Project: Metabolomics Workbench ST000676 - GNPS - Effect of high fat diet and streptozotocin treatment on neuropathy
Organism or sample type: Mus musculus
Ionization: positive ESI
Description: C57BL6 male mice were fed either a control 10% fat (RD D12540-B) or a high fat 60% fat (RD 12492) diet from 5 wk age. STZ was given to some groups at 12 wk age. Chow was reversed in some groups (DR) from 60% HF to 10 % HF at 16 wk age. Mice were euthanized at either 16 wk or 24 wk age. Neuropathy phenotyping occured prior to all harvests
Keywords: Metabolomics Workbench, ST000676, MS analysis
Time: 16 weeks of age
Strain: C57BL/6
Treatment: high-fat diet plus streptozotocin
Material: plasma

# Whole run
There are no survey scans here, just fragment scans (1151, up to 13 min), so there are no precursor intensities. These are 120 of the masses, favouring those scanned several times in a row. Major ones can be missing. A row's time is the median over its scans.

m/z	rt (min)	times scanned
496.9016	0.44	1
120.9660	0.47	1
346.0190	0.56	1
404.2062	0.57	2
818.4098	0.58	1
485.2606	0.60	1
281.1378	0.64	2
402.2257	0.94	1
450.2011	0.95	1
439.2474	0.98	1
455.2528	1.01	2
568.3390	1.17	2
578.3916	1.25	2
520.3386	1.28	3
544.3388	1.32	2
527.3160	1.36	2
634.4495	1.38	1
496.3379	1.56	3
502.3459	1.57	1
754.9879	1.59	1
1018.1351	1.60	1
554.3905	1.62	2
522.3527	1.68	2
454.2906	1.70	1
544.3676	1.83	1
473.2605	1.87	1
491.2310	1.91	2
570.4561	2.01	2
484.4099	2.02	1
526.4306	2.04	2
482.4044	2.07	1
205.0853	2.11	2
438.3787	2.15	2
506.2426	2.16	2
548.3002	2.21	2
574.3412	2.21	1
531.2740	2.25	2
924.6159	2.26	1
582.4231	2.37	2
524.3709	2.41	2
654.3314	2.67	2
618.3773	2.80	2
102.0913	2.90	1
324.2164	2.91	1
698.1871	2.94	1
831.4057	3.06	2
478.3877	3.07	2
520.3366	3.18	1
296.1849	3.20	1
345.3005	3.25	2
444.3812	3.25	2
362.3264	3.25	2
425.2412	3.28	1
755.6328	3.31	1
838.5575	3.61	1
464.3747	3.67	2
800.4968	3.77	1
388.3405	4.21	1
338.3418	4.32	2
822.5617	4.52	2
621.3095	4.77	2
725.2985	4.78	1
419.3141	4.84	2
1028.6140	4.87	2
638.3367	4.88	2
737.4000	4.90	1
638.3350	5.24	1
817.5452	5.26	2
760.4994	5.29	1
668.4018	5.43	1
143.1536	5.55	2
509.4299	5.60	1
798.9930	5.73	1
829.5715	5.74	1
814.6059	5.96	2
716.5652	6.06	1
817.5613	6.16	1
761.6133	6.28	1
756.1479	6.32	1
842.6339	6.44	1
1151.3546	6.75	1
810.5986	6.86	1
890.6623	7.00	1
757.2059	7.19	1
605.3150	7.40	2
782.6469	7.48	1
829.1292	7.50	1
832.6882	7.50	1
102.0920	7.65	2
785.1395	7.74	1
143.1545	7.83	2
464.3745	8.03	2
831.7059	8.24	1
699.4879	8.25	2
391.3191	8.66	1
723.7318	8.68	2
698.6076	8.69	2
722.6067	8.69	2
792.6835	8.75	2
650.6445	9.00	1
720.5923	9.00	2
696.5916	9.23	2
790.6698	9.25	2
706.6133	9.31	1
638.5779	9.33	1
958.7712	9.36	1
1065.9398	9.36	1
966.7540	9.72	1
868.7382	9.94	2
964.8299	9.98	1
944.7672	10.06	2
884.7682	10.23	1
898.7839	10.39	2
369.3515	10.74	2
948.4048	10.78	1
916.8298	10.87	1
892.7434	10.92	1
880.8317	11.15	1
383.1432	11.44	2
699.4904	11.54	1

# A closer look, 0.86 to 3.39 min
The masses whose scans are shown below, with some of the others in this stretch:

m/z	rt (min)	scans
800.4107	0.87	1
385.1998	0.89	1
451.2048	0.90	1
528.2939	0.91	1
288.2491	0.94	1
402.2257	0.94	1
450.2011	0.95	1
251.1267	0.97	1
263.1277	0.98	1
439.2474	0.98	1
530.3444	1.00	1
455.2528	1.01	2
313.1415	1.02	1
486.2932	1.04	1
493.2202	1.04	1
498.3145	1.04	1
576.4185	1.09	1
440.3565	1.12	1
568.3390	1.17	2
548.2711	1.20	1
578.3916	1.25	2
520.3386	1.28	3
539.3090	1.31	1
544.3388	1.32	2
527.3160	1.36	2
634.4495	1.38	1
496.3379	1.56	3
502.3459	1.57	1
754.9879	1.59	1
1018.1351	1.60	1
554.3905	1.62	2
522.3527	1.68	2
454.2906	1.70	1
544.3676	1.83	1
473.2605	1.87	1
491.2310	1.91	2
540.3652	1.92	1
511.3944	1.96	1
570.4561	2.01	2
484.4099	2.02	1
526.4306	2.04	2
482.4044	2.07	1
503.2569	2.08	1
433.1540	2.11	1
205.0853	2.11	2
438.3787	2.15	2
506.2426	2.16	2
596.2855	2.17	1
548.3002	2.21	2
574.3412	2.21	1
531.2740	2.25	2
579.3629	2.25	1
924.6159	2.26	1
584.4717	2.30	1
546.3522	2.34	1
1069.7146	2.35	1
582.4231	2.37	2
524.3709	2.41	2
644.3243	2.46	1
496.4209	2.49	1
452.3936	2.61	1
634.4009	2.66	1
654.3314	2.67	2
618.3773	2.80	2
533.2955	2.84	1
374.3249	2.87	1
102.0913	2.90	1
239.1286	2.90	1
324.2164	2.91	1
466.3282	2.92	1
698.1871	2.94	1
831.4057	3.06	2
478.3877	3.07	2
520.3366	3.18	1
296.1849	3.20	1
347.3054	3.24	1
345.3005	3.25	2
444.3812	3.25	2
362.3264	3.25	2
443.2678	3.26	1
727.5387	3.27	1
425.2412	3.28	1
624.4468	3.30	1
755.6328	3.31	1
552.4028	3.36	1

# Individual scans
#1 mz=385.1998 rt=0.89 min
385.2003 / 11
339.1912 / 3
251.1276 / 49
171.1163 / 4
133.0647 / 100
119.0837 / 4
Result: Likely formula C23H28O5 ([M+H]+, ion C23H29O5+). (p = 0.85).
Peaks:
385.2003 C23H29O5+ precursor
251.1276 C14H19O4+
133.0647 C9H9O+

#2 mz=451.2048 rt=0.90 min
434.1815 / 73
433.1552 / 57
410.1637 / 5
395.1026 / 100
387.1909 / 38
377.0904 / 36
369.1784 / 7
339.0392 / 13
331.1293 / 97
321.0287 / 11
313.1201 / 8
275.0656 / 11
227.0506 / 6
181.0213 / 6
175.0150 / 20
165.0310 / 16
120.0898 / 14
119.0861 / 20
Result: Precursor loses NH3 to 434.1815, CH2O2 + H2O to 387.1909. Fragments with one fitting formula: 119.0861 C9H11+. Formula: undetermined. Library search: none.

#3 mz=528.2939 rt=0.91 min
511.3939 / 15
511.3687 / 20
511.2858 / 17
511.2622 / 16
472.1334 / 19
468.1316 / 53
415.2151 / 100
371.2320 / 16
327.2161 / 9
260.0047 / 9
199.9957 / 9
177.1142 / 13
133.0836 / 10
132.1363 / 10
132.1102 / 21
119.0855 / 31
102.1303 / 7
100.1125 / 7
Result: Fragments with one fitting formula: 119.0855 C9H11+, 100.1125 C6H14N+. Formula: undetermined. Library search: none.

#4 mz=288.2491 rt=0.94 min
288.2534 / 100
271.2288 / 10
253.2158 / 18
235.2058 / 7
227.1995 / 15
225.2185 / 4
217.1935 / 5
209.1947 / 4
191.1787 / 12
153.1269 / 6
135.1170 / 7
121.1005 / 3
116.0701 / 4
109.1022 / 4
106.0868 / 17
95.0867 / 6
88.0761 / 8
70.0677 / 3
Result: Fragments with one fitting formula: 88.0761 C4H10NO+. Formula: undetermined. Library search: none.

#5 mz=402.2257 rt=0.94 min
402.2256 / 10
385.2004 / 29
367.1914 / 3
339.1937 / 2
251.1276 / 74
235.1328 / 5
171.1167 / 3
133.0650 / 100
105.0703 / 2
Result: Comes out with scan 1, and together they fit one molecule, C23H28O5, as [M+H]+ there and [M+NH4]+ here. That would make the ion C23H32NO5+.
Peaks:
402.2256 C23H32NO5+ precursor
385.2004 C23H29O5+ (NH3 lost)
251.1276 C14H19O4+
235.1328 C14H19O3+
133.0650 C9H9O+

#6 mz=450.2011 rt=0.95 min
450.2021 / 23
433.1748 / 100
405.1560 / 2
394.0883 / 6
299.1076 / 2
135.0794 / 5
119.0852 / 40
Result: Precursor loses NH3 to 433.1748. Ranked ion formulas (unconfirmed): C25H28N3O5+, score 0.82. Assuming C25H28N3O5+: fragment formulas: 433.1748 C25H25N2O5+, 119.0852 C9H11+. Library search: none.

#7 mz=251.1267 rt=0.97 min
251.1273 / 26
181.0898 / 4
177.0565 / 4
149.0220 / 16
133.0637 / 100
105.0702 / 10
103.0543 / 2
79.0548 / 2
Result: Likely formula C14H18O4 ([M+H]+, ion C14H19O4+). (p = 0.81).
Peaks:
251.1273 C14H19O4+ precursor
133.0637 C9H9O+
105.0702 C8H9+

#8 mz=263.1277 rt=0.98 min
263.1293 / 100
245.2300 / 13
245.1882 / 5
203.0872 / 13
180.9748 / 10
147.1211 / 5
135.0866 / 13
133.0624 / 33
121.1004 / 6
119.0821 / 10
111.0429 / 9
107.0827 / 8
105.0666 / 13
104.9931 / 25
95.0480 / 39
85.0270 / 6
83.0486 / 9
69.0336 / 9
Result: Composition C15H19O4+; not identified further.

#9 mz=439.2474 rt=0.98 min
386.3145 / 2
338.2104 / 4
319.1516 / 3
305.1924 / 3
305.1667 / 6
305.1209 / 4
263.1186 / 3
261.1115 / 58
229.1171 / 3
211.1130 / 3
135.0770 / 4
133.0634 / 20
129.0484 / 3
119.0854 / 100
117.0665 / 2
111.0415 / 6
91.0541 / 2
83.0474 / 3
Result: Ion formula probably C27H35O5+. (p = 0.57).
Peaks:
261.1115 C15H17O4+
119.0854 C9H11+

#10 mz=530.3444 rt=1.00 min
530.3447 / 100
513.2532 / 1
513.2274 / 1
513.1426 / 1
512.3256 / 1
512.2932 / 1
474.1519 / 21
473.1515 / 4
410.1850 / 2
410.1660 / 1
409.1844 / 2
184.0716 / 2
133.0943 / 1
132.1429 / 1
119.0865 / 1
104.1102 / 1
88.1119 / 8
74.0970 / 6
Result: Ion formula probably C29H49NNaO6+. This scan alone may not settle the call.

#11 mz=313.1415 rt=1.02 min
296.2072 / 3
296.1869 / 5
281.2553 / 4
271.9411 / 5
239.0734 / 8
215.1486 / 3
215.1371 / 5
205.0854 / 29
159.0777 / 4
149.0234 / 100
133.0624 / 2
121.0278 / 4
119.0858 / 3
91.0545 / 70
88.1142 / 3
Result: Likely Benzyl butyl phthalate, CCCCOC(=O)c1ccccc1C(=O)OCc1ccccc1 or a close isomer (C19H20O4, [M+H]+). (p = 0.71). Likely class: Benzene and substituted derivatives.
Peaks:
205.0854 C12H13O3+
149.0234 C8H5O3+
91.0545 C7H7+

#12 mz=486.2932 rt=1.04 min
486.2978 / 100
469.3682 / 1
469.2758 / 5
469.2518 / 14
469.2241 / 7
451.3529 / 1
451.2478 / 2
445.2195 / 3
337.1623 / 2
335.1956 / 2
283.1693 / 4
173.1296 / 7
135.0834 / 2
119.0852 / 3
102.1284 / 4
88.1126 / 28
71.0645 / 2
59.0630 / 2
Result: Fragments with one fitting formula: 119.0852 C9H11+, 102.1284 C6H16N+, 88.1126 C5H14N+. Formula: undetermined. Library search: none.

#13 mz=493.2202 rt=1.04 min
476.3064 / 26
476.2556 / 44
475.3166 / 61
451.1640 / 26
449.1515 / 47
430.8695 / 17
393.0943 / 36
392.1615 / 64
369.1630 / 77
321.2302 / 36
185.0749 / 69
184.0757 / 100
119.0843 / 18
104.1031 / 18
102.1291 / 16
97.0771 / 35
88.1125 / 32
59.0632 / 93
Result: Fragments with one fitting formula: 97.0771 C5H9N2+, 88.1125 C5H14N+. Formula: undetermined. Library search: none.

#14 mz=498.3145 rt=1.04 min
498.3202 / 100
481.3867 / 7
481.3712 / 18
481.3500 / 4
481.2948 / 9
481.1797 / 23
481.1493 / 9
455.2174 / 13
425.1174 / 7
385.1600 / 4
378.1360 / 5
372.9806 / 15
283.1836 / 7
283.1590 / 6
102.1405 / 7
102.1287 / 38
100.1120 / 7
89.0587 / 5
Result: Fragments with one fitting formula: 102.1287 C6H16N+, 100.1120 C6H14N+, 89.0587 C4H9O2+. Formula: undetermined. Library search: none.

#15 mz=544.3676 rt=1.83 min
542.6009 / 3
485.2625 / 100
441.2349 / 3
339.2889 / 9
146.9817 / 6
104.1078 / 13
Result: Ion formula probably C25H54NO11+. The call may need more than this one scan.

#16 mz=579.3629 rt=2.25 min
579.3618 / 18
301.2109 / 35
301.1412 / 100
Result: Ranked ion formulas (unconfirmed): C31H51N2O8+, score 0.09. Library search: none.

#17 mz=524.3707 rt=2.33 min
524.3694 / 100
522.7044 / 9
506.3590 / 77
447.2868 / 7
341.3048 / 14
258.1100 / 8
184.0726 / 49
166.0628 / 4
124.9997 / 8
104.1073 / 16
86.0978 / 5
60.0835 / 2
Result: Fragments are those of a lysophosphatidylcholine. Mass fits LPC 18:0, C26H54NO7P, as [M+H]+.
Peaks:
524.3694 C26H55NO7P+ precursor
506.3590 C26H53NO6P+ (H2O lost)
447.2868 C23H44O6P+
341.3048 C21H41O3+
258.1100 C8H21NO6P+
184.0726 C5H15NO4P+
166.0628 C5H13NO3P+
124.9997 C2H6O4P+
104.1073 C5H14NO+

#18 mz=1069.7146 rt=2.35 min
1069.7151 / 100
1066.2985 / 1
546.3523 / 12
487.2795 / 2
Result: Appears at about the same time as scan 17, and together they fit one molecule, C26H54NO7P, as [M+H]+ there and [2M+Na]+ here. That would make the ion C52H108N2NaO14P2+.

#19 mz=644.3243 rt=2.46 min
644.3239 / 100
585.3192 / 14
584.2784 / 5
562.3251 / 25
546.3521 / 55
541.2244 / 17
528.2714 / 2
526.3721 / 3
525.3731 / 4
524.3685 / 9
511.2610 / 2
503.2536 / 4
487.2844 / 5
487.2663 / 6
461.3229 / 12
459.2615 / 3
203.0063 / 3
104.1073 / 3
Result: Precursor loses H3PO4 to 546.3521. Fragments with one fitting formula: 104.1073 C5H14NO+. Formula: undetermined. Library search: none.

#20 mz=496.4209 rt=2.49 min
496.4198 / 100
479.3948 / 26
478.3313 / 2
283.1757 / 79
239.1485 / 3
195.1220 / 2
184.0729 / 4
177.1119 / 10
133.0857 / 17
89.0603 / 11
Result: Likely formula C26H54O7 ([M+NH4]+, ion C26H58NO7+). (p = 0.99). Likely class: Organooxygen compounds.
Peaks:
496.4198 C26H58NO7+ precursor
479.3948 C26H55O7+ (NH3 lost)
283.1757 C12H27O7+

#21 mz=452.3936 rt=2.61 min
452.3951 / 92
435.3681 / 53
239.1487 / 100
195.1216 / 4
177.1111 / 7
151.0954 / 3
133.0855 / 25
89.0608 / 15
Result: Likely formula C24H50O6 ([M+NH4]+, ion C24H54NO6+). (p = 0.98).
Structure candidates for C24H50O6 [M+NH4]+, most likely first:
CCCCCCCCCCCCCCOCCOCCOCCOCCOCCO, p=0.43
CCCCCCCCCCCCC(C)OCCOCCOCCOCCOCCO (in silico), p=0.05
other, p=0.52
Peaks:
452.3951 C24H54NO6+ precursor
435.3681 C24H51O6+ (NH3 lost)
239.1487 C10H23O6+

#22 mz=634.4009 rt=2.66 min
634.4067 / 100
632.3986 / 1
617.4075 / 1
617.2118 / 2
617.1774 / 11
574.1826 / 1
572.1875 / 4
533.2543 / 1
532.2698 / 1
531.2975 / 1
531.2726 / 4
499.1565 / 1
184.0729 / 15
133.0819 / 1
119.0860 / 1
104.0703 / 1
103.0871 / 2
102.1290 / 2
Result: Fragments with one fitting formula: 119.0860 C9H11+, 103.0871 C4H11N2O+, 102.1290 C6H16N+. Formula: undetermined. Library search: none.

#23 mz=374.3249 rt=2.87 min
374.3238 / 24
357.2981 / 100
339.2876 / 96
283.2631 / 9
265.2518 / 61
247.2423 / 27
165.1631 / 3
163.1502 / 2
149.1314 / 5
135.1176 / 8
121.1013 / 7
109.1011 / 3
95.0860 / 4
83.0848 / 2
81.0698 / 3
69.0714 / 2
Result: [M+NH4]+ of MG 18:1, C21H40O4. (p = 0.91).
Peaks:
374.3238 C21H44NO4+ precursor
357.2981 C21H41O4+ (NH3 lost)
339.2876 C21H39O3+ (H2O + NH3 lost)
283.2631 C18H35O2+ (C3H9NO2 lost)
265.2518 C18H33O+
247.2423 C18H31+
149.1314 C11H17+
135.1176 C10H15+
121.1013 C9H13+

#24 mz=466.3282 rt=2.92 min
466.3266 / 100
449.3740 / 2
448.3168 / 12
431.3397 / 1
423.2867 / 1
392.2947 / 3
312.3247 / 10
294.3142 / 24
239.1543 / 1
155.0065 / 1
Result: Likely formula C23H48NO6P ([M+H]+, ion C23H49NO6P+). (p = 0.98).
Peaks:
466.3266 C23H49NO6P+ precursor
448.3168 C23H47NO5P+ (H2O lost)
423.2867 C21H44O6P+ (C2H5N lost)
392.2947 C20H43NO4P+ (C3H6O2 lost)
312.3247 C20H42NO+
294.3142 C20H40N+

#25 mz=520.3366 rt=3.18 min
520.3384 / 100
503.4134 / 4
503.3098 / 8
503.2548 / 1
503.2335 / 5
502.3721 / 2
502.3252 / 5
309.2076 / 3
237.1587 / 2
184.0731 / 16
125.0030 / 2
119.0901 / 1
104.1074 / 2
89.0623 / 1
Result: lysophosphatidylcholine; LPC 18:2; C26H50NO7P; [M+H]+.
Peaks:
520.3384 C26H51NO7P+ precursor
503.3098 C26H48O7P+ (NH3 lost)
309.2076 C18H29O4+
184.0731 C5H15NO4P+
104.1074 C5H14NO+

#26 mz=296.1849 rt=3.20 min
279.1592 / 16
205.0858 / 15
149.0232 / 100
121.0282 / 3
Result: Tentatively Dibutyl phthalate, CCCCOC(=O)c1ccccc1C(=O)OCCCC or a related isomer (C16H22O4, [M+NH4]+). (p = 0.53).
Peaks:
279.1592 C16H23O4+ (NH3 lost)
149.0232 C8H5O3+

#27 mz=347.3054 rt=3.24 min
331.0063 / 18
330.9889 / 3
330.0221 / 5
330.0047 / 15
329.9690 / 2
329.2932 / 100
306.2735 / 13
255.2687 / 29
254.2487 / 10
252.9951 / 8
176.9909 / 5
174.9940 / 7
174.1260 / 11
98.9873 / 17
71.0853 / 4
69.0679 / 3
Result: Ranked ion formulas (unconfirmed): C22H39N2O+, score 0.93. If right, neutral C22H38N2O, [M+H]+. Assuming C22H39N2O+: fragments: 329.2932 C22H37N2+, 255.2687 C17H35O+, 254.2487 C16H32NO+, 71.0853 C5H11+. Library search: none.

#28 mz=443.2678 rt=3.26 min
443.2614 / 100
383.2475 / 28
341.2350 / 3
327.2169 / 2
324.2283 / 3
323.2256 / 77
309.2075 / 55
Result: Precursor loses C2H4O2 to 383.2475. Ranked ion formulas (unconfirmed): C20H45O6P2+, score 0.18. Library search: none.

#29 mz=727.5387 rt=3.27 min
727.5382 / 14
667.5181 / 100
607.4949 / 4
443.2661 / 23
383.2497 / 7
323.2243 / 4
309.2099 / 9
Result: Precursor loses C2H4O2 to 667.5181. Ranked ion formulas (unconfirmed): C40H76N2O7P+, score 0.12. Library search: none.

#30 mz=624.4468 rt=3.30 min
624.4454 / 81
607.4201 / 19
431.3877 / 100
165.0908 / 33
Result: Likely formula C35H58O8 ([M+NH4]+, ion C35H62NO8+). (p = 1.00). Likely class: Prenol lipids.
Structure candidates for C35H58O8 [M+NH4]+, most likely first:
Cc1c(C)c2c(c(C)c1OC1OC(C(=O)O)C(O)C(O)C1O)CCC(C)(CCCC(C)CCCC(C)CCCC(C)C)O2 (in silico), p=0.23
other, p=0.77
Peaks:
624.4454 C35H62NO8+ precursor
607.4201 C35H59O8+ (NH3 lost)
431.3877 C29H51O2+
165.0908 C10H13O2+

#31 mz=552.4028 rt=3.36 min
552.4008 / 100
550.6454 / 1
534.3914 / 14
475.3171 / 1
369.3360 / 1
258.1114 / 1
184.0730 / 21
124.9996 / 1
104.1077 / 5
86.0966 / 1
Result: Level 3: LPC 20:0 | C28H58NO7P | [M+H]+.
Peaks:
552.4008 C28H59NO7P+ precursor
534.3914 C28H57NO6P+ (H2O lost)
369.3360 C23H45O3+
184.0730 C5H15NO4P+
104.1077 C5H14NO+

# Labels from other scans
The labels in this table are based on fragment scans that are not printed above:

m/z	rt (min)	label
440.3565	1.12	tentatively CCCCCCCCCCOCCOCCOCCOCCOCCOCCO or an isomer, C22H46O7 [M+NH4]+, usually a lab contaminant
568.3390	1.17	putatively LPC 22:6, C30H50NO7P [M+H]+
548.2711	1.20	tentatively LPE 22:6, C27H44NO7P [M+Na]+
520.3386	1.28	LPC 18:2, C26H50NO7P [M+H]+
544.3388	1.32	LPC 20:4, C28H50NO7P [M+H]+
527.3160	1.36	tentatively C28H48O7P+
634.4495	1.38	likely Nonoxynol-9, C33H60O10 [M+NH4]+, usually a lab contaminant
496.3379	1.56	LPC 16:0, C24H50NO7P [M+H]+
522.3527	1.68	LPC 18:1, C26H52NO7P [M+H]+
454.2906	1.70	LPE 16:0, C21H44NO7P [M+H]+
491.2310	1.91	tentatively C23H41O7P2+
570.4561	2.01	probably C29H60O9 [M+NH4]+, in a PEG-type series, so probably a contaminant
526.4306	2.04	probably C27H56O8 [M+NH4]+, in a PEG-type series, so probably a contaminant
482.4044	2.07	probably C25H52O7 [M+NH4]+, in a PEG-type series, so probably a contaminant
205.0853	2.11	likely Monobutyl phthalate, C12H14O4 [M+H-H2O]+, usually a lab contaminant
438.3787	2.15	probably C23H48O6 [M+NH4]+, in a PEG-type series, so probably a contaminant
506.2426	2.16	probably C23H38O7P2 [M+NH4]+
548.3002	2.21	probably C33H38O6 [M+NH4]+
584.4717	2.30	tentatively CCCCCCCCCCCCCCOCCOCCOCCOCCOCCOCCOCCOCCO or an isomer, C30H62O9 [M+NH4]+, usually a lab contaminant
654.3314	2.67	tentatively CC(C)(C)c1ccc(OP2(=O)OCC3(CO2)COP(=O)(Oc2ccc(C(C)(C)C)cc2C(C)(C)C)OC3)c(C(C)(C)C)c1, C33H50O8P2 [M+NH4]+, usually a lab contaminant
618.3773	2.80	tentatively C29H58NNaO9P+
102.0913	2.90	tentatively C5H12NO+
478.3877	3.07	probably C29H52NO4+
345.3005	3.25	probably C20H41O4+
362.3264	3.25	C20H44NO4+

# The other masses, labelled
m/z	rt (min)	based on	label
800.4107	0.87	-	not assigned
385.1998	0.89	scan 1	probably C23H28O5 [M+H]+
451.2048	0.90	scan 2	not assigned
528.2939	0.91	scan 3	not assigned
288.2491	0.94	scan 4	not assigned
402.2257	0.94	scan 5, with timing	probably [M+NH4]+ of the molecule that gives 385.1998 (C23H28O5)
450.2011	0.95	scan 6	not assigned
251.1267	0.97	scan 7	probably C14H18O4 [M+H]+
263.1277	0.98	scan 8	probably C15H19O4+
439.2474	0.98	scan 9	tentatively C27H35O5+
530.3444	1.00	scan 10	tentatively C29H49NNaO6+
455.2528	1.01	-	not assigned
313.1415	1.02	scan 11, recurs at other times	likely Benzyl butyl phthalate or an isomer, C19H20O4 [M+H]+, usually a lab contaminant (perhaps background, or a peak's tail)
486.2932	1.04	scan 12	not assigned
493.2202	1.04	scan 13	not assigned
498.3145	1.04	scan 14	not assigned
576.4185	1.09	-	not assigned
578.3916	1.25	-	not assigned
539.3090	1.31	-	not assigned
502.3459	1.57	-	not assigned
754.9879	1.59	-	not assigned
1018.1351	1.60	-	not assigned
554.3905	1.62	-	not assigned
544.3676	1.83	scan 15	tentatively C25H54NO11+
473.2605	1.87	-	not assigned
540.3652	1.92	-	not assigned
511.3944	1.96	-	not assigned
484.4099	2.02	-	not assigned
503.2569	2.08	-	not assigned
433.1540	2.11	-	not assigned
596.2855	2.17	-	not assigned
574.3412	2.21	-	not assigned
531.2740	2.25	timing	probably [M+H]+ of the molecule that gives 548.3002 (C33H38O6)
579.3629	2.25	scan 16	not assigned
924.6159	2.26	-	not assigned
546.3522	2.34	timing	probably [M+Na]+ of the molecule that gives 524.3709 (LPC 18:0)
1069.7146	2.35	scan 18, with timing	probably [2M+Na]+ of the molecule that gives 524.3709 (LPC 18:0)
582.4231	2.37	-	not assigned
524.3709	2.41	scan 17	LPC 18:0, C26H54NO7P [M+H]+
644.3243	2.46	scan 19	not assigned
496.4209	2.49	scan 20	probably C26H54O7 [M+NH4]+, in a PEG-type series, so probably a contaminant
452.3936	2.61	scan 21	probably C24H50O6 [M+NH4]+, in a PEG-type series, so probably a contaminant
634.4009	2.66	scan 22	not assigned
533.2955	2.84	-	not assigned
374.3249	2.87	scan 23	MG 18:1, C21H40O4 [M+NH4]+
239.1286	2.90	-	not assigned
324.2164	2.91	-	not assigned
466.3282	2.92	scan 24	probably C23H48NO6P [M+H]+
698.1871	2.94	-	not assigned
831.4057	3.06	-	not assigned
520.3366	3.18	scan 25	LPC 18:2, C26H50NO7P [M+H]+
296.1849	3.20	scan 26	tentatively Dibutyl phthalate or an isomer, C16H22O4 [M+NH4]+, usually a lab contaminant
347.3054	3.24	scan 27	not assigned
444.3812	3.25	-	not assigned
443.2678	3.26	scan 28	not assigned
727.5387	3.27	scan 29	not assigned
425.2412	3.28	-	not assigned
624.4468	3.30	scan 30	probably C35H58O8 [M+NH4]+
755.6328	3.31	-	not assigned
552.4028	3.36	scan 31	LPC 20:0, C28H58NO7P [M+H]+

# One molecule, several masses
- At 0.89 min, 2 masses probably come from one molecule, C23H28O5: 385.1998 [M+H]+ and 402.2257 [M+NH4]+.
- At 2.21 min, 2 masses probably come from one molecule, C33H38O6: 548.3002 [M+NH4]+ and 531.2740 [M+H]+.
- At 2.41 min, 3 masses probably come from one molecule, LPC 18:0 (C26H54NO7P): 524.3709 [M+H]+, 546.3522 [M+Na]+ and 1069.7146 [2M+Na]+.